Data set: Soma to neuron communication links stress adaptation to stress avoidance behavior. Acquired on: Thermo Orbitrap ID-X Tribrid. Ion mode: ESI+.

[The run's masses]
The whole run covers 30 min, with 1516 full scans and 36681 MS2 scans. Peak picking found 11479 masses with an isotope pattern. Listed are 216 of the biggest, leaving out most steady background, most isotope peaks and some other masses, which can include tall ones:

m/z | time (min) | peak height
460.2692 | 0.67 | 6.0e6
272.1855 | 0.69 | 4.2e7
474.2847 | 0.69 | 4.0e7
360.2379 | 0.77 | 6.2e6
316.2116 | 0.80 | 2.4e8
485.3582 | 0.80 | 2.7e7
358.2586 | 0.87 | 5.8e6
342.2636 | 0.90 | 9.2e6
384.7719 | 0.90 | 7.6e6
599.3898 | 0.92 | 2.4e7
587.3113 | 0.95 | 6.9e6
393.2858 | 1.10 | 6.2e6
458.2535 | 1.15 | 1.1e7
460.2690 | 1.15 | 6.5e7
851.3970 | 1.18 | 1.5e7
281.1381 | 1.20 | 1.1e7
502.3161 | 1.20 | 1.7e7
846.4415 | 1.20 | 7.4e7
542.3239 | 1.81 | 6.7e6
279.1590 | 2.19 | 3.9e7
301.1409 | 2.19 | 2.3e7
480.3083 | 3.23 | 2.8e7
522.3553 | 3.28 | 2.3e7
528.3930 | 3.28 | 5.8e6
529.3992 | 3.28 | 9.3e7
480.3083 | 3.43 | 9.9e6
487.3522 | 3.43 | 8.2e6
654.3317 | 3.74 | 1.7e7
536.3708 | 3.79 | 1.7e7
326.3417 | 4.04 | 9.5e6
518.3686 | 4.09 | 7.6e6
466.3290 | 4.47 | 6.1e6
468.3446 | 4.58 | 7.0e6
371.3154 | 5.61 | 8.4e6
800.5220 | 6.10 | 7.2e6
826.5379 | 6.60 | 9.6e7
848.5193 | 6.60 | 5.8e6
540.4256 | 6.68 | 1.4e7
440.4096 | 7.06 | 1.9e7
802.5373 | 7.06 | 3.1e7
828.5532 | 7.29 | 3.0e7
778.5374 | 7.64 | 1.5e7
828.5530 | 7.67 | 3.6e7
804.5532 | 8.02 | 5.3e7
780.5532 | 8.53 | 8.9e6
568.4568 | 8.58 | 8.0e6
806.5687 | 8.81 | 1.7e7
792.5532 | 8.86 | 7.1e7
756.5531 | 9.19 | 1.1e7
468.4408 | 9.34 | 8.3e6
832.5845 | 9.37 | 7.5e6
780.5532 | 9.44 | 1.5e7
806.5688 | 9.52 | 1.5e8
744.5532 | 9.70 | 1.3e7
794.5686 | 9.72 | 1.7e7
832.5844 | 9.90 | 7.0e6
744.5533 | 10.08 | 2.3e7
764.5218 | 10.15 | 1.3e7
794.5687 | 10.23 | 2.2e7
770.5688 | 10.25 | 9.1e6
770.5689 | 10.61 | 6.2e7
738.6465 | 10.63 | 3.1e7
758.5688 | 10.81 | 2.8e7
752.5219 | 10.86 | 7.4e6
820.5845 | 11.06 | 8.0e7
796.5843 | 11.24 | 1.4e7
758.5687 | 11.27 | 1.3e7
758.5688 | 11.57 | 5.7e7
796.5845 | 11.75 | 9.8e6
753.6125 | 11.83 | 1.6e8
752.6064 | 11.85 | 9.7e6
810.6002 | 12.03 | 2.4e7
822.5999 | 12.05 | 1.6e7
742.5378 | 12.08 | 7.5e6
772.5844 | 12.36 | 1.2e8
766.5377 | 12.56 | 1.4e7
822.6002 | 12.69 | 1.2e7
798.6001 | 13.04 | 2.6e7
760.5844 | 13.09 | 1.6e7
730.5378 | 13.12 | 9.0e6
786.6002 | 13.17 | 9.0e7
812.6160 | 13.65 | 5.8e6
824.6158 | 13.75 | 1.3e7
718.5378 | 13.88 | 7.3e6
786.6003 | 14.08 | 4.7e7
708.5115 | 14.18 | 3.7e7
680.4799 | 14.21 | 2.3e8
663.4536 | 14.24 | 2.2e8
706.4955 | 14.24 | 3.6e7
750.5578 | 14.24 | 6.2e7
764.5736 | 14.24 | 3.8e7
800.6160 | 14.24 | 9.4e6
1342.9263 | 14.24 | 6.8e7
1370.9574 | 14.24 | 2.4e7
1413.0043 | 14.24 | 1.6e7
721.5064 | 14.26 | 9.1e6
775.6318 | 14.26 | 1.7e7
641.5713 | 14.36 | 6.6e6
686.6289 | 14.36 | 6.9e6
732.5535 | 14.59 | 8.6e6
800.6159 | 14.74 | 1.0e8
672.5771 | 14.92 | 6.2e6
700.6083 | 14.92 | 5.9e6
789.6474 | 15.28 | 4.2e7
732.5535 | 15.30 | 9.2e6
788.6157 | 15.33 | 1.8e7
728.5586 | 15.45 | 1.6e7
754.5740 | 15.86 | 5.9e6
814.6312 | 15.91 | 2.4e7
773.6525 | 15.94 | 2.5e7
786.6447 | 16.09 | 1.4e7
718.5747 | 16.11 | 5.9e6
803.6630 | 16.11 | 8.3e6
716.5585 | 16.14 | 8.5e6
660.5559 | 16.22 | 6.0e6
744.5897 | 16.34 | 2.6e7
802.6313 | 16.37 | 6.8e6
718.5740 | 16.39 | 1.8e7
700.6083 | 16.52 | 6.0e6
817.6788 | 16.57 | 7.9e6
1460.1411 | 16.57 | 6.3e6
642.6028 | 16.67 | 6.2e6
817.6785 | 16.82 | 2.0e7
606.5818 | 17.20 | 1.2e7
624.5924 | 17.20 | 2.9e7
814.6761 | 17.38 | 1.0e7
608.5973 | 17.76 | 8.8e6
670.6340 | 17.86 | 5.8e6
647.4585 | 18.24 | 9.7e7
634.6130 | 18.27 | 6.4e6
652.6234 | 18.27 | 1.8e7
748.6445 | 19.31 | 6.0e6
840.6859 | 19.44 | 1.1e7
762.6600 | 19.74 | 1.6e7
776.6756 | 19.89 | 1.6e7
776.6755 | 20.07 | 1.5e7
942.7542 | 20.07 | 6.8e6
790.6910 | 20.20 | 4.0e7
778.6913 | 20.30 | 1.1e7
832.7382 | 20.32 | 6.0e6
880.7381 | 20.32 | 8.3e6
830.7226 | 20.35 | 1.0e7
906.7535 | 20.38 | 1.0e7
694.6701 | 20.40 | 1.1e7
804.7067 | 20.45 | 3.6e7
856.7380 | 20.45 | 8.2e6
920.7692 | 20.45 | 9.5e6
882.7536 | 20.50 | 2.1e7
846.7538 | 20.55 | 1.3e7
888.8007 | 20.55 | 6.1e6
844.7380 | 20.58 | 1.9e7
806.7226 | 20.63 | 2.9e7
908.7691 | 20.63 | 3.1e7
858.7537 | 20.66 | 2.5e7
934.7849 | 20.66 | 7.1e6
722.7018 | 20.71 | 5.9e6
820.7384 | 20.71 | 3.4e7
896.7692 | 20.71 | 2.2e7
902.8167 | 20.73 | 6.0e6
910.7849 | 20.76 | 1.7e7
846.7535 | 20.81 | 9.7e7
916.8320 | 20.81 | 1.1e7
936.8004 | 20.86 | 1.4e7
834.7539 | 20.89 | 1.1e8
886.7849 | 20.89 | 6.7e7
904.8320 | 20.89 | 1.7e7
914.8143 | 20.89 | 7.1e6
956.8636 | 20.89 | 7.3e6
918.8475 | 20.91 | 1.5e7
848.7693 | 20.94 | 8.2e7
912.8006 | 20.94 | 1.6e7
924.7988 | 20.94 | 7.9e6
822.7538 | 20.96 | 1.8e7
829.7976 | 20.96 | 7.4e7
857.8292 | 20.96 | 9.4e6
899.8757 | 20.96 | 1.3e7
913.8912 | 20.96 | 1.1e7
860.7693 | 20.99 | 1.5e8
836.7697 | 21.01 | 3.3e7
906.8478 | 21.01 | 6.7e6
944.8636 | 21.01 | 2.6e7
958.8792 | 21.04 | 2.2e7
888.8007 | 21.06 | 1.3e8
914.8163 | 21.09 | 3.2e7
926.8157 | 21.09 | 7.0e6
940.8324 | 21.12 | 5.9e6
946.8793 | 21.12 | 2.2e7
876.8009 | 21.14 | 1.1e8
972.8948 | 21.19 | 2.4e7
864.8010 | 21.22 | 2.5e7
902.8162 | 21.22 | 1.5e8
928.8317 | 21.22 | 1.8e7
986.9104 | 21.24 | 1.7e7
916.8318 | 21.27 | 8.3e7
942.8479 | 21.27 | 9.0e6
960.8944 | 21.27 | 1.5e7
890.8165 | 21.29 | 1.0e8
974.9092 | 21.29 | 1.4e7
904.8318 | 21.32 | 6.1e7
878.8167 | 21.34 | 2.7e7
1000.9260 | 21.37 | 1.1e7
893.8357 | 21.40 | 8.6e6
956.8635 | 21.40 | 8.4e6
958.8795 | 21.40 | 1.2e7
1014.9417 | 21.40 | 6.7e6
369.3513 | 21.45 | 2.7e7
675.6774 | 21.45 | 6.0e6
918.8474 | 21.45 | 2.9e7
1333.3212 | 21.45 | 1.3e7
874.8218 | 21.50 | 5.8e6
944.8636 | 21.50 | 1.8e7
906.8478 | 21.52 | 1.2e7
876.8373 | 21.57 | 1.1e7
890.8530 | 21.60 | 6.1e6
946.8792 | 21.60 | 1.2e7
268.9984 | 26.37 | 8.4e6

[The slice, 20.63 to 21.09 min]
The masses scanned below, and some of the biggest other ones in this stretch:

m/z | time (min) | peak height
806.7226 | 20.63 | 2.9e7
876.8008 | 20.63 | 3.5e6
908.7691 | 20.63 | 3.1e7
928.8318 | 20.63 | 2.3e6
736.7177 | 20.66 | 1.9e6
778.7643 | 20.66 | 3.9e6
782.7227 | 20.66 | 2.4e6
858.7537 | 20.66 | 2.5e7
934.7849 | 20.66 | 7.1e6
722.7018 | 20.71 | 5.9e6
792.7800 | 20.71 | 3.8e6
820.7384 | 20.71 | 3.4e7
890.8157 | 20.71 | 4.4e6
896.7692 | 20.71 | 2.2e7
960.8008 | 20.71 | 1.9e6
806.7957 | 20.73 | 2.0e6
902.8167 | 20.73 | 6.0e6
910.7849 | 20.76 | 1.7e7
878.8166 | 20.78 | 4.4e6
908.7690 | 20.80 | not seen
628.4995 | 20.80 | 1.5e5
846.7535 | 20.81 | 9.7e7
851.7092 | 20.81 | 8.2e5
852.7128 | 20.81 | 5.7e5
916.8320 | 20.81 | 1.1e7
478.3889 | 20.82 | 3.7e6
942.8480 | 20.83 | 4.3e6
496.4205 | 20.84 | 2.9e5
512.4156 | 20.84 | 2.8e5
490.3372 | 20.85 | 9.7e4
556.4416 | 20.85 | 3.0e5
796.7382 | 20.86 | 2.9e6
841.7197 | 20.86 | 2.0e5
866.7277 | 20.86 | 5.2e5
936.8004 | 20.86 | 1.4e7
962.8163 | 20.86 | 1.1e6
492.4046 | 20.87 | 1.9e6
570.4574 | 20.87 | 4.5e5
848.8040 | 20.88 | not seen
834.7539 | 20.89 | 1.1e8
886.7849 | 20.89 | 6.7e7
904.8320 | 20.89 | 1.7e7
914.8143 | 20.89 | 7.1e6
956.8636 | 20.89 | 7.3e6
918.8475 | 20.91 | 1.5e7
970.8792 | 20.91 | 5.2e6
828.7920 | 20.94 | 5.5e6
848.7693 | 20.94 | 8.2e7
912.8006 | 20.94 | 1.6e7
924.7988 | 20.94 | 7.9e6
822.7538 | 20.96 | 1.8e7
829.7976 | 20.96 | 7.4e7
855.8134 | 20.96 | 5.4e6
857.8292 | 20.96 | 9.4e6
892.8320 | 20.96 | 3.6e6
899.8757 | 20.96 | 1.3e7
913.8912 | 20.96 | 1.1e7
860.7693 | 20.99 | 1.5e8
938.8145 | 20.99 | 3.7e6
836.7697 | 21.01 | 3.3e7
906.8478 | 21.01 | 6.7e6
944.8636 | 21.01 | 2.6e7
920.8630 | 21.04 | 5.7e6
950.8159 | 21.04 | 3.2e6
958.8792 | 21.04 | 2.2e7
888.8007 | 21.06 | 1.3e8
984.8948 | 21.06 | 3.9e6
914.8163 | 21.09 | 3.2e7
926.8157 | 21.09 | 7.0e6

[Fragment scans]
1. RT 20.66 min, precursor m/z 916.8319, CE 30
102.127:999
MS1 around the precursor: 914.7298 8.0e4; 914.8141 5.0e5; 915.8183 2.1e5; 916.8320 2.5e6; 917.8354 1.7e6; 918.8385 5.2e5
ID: Ion formula C58H110NO6+; adduct and structure open. Estimated probability 0.94. Class: Glycerolipids.

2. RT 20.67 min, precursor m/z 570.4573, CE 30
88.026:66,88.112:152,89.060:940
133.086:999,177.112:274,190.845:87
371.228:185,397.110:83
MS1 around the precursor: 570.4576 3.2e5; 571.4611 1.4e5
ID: C29H64NO9+; most likely C29H60O9 as [M+NH4]+. No structure assigned. Estimated probability 0.94. Class: Organooxygen compounds.
Annotated peaks:
  89.060: C4H9O2+
  133.086: C6H13O3+
  177.112: C8H17O4+
Candidates for C29H60O9 [M+NH4]+, with the chance of each:
  CCCCCCCCCCCC(C)OCCOCCOCCOCCOCCOCCOCCOCCO 0.26
  CCCCCCCCCCCCCOCCOCCOCCOCCOCCOCCOCCOCCO 0.14
  CCCCCCCCCCC(CC)OCCOCCOCCOCCOCCOCCOCCOCCO (in silico) 0.04
  CCCCCCC(CCCCCC)OCCOCCOCCOCCOCCOCCOCCOCCO (in silico) 0.03
  other 0.53

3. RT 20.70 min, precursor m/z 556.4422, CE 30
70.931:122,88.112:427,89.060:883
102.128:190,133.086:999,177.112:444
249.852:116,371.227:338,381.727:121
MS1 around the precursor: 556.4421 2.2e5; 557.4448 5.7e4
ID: Ion formula C28H62NO9+; adduct and structure open. Estimated probability 1.00. Class: Organooxygen compounds.
Annotated peaks:
  89.060: C4H9O2+
  133.086: C6H13O3+
  177.112: C8H17O4+
  371.227: C16H35O9+ (loss of C12H27N)

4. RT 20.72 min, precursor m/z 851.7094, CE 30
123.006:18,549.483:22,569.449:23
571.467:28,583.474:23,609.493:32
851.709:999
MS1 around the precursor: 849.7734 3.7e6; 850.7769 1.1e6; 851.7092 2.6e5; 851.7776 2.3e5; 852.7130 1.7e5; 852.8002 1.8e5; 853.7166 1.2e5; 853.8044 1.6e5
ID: Ion formula probably C53H96NaO6+. A better scan would help confirm this.

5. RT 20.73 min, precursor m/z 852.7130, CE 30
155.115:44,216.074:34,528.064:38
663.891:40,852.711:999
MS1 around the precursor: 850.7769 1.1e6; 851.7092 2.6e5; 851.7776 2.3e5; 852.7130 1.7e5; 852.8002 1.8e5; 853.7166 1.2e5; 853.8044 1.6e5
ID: Ion formula probably C53H96NaO6+. What was isolated is the M+1 isotope of that ion. The spectrum may be mixed.

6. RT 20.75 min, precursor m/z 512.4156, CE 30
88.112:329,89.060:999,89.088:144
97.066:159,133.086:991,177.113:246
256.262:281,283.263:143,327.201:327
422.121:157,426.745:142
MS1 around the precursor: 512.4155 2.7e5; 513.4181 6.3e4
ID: Ion formula C26H58NO8+; adduct and structure open. Estimated probability 0.99. Class: Organooxygen compounds.
Annotated peaks:
  89.060: C4H9O2+
  133.086: C6H13O3+
  177.113: C8H17O4+
  327.201: C14H31O8+ (loss of C12H27N)

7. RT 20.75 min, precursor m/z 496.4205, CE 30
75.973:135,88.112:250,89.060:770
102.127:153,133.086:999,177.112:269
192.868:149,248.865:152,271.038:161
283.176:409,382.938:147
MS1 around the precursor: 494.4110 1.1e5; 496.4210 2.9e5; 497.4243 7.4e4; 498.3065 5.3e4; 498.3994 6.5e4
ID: Ion formula C26H58NO7+; adduct and structure open. Estimated probability 0.92.

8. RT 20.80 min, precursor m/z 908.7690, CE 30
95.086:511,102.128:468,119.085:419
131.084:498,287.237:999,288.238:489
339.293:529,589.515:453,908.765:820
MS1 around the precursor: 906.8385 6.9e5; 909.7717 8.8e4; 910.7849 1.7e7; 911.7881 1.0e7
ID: Ion formula probably C58H102NO6+. Estimated probability 0.78. Class: Glycerolipids.
Annotated peaks:
  95.086: C7H11+
  119.085: C9H11+
  287.237: C20H31O+
  908.765: C58H102NO6+ (precursor)

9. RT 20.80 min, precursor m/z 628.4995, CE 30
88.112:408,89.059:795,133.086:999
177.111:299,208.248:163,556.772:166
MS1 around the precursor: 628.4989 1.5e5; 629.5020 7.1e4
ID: Ion formula probably C32H70NO10+. Estimated probability 0.64.
Annotated peaks:
  89.059: C4H9O2+
  133.086: C6H13O3+
  177.111: C8H17O4+

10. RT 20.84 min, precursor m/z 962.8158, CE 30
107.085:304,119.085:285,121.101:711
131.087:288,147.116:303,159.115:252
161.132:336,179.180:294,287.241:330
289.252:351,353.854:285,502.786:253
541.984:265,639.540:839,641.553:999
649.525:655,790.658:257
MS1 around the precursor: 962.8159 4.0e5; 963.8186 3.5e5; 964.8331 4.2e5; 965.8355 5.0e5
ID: Ion formula C62H108NO6+; adduct and structure open. Estimated probability 1.00. Class: Glycerolipids.
Annotated peaks:
  107.085: C8H11+
  119.085: C9H11+
  121.101: C9H13+
  147.116: C11H15+
  161.132: C12H17+
  179.180: C13H23+
  289.252: C20H33O+
  641.553: C45H71NO+•
  649.525: C39H71NO6+•

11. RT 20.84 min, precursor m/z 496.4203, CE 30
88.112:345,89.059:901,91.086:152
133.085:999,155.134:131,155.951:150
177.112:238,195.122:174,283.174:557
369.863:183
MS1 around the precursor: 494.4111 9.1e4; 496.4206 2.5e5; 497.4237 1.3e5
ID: Ion formula C26H58NO7+; adduct and structure open. Estimated probability 0.92.
Annotated peaks:
  195.122: C8H19O5+
  283.174: C12H27O7+

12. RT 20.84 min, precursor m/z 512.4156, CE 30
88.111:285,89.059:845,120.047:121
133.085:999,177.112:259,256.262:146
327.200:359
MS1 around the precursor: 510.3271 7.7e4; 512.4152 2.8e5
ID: Ion formula C26H58NO8+; adduct and structure open. Estimated probability 0.99. Class: Organooxygen compounds.
Annotated peaks:
  89.059: C4H9O2+
  133.085: C6H13O3+
  177.112: C8H17O4+
  327.200: C14H31O8+ (loss of C12H27N)

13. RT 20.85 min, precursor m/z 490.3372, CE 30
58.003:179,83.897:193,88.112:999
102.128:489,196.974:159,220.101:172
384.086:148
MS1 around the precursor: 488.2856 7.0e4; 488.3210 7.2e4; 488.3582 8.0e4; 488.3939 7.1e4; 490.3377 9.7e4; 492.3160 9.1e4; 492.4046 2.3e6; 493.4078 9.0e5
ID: By mass alone: 102.128 C6H16N+, 88.112 C5H14N+. No formula scored well. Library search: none.

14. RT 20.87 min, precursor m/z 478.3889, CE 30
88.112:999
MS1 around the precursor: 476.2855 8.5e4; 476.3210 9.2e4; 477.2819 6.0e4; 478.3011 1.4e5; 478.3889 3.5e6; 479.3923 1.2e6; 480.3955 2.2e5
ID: Ion formula C29H52NO4+; adduct and structure open. Estimated probability 0.92. Class: Steroids and steroid derivatives. A better scan would help confirm this.
Annotated peaks:
  88.112: C5H14N+

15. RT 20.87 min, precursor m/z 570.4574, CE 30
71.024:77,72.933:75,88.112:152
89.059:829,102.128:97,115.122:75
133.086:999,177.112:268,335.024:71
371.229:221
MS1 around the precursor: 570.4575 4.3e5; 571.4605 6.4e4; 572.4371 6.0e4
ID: C29H64NO9+; most likely C29H60O9 as [M+NH4]+. No structure assigned. Estimated probability 0.93. Class: Organooxygen compounds.
Annotated peaks:
  89.059: C4H9O2+
  133.086: C6H13O3+
  177.112: C8H17O4+
Candidates for C29H60O9 [M+NH4]+, with the chance of each:
  CCCCCCCCCCCC(C)OCCOCCOCCOCCOCCOCCOCCOCCO 0.26
  CCCCCCCCCCCCCOCCOCCOCCOCCOCCOCCOCCOCCO 0.14
  CCCCCCCCCCC(CC)OCCOCCOCCOCCOCCOCCOCCOCCO (in silico) 0.04
  CCCCCCC(CCCCCC)OCCOCCOCCOCCOCCOCCOCCOCCO (in silico) 0.03
  other 0.53

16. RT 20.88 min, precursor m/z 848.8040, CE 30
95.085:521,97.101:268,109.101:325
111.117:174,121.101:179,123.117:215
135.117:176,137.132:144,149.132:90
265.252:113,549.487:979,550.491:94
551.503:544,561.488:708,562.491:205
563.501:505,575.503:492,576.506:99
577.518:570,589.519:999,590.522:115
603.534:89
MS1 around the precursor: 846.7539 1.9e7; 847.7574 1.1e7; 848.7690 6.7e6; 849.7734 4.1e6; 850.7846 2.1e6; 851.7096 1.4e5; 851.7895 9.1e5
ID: By mass alone: 149.132 C11H17+, 137.132 C10H17+, 135.117 C10H15+, 123.117 C9H15+, 121.101 C9H13+, 111.117 C8H15+, 109.101 C8H13+, 97.101 C7H13+, 95.085 C7H11+. No formula scored well. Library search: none.

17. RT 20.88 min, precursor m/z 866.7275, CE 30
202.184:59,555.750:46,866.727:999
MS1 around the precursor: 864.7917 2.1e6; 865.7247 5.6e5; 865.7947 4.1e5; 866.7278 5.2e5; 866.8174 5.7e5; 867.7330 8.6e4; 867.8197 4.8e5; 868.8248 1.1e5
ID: Ion formula C54H98NaO6+; adduct and structure open. What was isolated is the M+1 isotope of that ion. The spectrum may be mixed.

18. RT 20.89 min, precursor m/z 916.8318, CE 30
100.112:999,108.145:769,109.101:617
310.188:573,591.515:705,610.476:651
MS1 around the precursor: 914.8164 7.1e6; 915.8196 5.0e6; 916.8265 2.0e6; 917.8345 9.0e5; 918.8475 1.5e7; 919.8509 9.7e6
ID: Ion formula probably C58H110NO6+.

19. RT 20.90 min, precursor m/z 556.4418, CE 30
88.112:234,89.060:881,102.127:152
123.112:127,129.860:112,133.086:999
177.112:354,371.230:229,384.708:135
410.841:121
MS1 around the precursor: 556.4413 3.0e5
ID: Ion formula C28H62NO9+; adduct and structure open. Estimated probability 1.00. Class: Organooxygen compounds.
Annotated peaks:
  89.060: C4H9O2+
  133.086: C6H13O3+
  177.112: C8H17O4+

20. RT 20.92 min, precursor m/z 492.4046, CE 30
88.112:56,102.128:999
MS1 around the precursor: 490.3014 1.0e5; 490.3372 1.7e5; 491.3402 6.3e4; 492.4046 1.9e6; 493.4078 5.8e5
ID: Ion formula probably C30H54NO4+. Estimated probability 0.72.
Annotated peaks:
  88.112: C5H14N+
  102.128: C6H16N+

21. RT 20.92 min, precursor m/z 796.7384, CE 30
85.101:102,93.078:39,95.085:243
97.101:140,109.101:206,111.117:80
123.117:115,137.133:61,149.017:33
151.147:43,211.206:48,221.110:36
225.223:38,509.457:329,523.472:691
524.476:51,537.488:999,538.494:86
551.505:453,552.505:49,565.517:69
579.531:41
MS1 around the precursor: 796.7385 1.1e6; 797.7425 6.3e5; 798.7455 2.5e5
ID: [M+NH4]+ of TG 46:0, C49H94O6 (rule-based lipid annotation). Only the total of carbons and double bonds is known.
Annotated peaks:
  85.101: C6H13+
  95.085: C7H11+
  97.101: C7H13+
  109.101: C8H13+
  111.117: C8H15+
  123.117: C9H15+
  137.133: C10H17+
  151.147: C11H19+
  211.206: C14H27O+
  523.472: C33H63O4+
  537.488: C34H65O4+
  565.517: C36H69O4+

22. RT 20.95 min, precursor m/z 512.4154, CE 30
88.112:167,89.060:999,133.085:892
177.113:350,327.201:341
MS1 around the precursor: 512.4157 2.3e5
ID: C26H58NO8+; most likely C26H54O8 as [M+NH4]+. No structure assigned. Estimated probability 0.96. Class: Organooxygen compounds.
Annotated peaks:
  89.060: C4H9O2+
  133.085: C6H13O3+
  327.201: C14H31O8+ (loss of C12H27N)

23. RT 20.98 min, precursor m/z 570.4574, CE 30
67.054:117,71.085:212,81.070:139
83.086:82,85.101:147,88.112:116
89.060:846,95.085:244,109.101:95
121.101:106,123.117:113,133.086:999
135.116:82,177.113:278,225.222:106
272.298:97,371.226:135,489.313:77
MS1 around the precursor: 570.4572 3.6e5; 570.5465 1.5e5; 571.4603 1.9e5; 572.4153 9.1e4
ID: C29H64NO9+; most likely C29H60O9 as [M+NH4]+. No structure assigned. Estimated probability 0.86. Class: Organooxygen compounds. A better scan would help confirm this.
Annotated peaks:
  67.054: C5H7+
  71.085: C5H11+
  81.070: C6H9+
  83.086: C6H11+
  85.101: C6H13+
  89.060: C4H9O2+
  95.085: C7H11+
  109.101: C8H13+
  121.101: C9H13+
  123.117: C9H15+
  133.086: C6H13O3+
  135.116: C10H15+
  177.113: C8H17O4+
  225.222: C15H29O+
Candidates for C29H60O9 [M+NH4]+, with the chance of each:
  CCCCCCCCCCCCCOCCOCCOCCOCCOCCOCCOCCOCCO 0.29
  CC(C)CCCCCCCCCCOCCOCCOCCOCCOCCOCCOCCOCCO 0.04
  CCCCCCCCCCCCOCC(C)OCCOCCOCCOCCOCCOCCOCCO 0.03
  other 0.64

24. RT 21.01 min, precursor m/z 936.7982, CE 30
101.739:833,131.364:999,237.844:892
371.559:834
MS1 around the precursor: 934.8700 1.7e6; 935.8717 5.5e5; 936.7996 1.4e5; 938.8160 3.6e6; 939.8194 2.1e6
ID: Ion formula probably C60H106NO6+. A better scan would help confirm this. Some main peaks are unassigned, so the spectrum may be mixed.

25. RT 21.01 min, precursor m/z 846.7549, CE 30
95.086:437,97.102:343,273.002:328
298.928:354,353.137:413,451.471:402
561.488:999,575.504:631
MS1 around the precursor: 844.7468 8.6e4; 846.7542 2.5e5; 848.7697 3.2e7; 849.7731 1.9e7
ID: triacylglycerol; TG 50:3; C53H96O6; [M+NH4]+.
Annotated peaks:
  95.086: C7H11+
  97.102: C7H13+
  561.488: C36H65O4+
  575.504: C37H67O4+

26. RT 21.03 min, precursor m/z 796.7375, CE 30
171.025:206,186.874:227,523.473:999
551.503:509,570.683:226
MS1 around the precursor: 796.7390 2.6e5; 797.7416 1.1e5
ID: triacylglycerol; TG 46:0; C49H94O6; [M+NH4]+. Sum composition; the individual chains are not resolved.
Annotated peaks:
  523.473: C33H63O4+
  551.503: C35H67O4+

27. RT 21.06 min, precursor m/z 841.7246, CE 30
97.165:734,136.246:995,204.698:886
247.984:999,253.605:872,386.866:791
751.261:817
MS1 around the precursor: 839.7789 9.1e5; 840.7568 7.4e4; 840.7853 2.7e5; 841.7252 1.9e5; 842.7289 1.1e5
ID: Ion formula C52H98NaO6+; adduct and structure open. Another ion of the same compound would help confirm this. Some main peaks are unassigned, so the spectrum may be mixed.

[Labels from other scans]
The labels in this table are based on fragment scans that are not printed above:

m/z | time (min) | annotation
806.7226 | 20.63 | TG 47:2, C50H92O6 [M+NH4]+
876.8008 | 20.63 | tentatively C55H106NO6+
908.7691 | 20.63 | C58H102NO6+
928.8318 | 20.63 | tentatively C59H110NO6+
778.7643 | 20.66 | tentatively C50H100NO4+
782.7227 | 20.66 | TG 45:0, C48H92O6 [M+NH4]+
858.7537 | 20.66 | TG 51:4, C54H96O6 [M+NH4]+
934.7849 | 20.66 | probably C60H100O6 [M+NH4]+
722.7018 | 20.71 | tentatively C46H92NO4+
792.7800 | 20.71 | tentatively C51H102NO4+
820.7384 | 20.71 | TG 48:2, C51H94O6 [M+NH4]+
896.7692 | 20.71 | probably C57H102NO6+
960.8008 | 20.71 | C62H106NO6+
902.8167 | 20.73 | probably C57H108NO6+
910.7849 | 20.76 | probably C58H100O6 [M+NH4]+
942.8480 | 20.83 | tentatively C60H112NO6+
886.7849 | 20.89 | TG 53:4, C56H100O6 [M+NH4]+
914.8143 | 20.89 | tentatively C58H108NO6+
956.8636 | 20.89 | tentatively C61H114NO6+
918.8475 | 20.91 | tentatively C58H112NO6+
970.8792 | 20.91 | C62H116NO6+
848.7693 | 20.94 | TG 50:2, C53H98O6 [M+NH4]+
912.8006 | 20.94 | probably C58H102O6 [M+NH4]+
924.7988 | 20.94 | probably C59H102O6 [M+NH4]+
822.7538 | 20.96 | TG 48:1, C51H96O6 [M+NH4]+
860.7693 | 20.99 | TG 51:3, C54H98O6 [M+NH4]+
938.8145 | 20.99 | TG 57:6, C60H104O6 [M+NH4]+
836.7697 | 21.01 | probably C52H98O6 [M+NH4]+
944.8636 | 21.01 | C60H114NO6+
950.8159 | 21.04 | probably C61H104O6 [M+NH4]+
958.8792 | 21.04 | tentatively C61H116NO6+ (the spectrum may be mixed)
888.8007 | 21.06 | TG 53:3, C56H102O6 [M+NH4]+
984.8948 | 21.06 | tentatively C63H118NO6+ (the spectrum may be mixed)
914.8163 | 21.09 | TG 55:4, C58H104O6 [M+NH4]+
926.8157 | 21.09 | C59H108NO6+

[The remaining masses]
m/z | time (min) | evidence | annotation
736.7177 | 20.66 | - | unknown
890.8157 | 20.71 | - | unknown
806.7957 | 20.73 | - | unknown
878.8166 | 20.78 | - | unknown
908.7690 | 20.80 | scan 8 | tentatively C58H102NO6+ (not in the survey scan, so doubtful)
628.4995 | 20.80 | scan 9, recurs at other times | tentatively C32H70NO10+ (perhaps background, or a peak's tail)
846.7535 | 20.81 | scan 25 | TG 50:3, C53H96O6 [M+NH4]+
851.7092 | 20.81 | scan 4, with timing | probably [M+Na]+ of the molecule that gives 846.7535 (TG 50:3)
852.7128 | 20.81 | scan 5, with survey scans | probably an isotope peak of 851.7092
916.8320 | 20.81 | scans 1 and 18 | C58H110NO6+
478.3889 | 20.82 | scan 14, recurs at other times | probably C29H52NO4+ (perhaps background, or a peak's tail)
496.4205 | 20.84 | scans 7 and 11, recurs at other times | C26H58NO7+ (perhaps background, or a peak's tail)
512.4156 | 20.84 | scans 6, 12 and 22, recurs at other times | probably C26H54O8 [M+NH4]+ (perhaps background, or a peak's tail)
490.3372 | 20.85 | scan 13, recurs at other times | unknown (perhaps background, or a peak's tail)
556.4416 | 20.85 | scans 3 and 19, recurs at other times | C28H62NO9+ (perhaps background, or a peak's tail)
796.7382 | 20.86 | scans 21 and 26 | TG 46:0, C49H94O6 [M+NH4]+
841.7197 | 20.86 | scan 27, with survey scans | probably an isotope peak of 839.7097, and not the ion that its scan alone suggests
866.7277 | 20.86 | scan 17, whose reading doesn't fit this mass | unknown
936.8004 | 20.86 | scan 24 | tentatively C60H106NO6+ (the spectrum may be mixed)
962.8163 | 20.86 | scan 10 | C62H108NO6+
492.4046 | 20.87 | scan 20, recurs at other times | tentatively C30H54NO4+ (perhaps background, or a peak's tail)
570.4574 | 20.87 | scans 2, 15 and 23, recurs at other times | probably C29H60O9 [M+NH4]+ (perhaps background, or a peak's tail)
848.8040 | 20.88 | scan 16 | unknown
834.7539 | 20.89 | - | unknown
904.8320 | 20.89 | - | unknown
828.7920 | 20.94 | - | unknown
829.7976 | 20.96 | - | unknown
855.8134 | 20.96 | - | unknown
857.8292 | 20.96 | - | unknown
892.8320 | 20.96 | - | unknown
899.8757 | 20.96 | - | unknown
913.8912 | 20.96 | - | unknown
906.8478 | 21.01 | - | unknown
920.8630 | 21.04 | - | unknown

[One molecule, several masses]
- At 20.81 min, 2 masses probably come from one molecule, TG 50:3 (C53H96O6): 846.7535 [M+NH4]+ and 851.7092 [M+Na]+.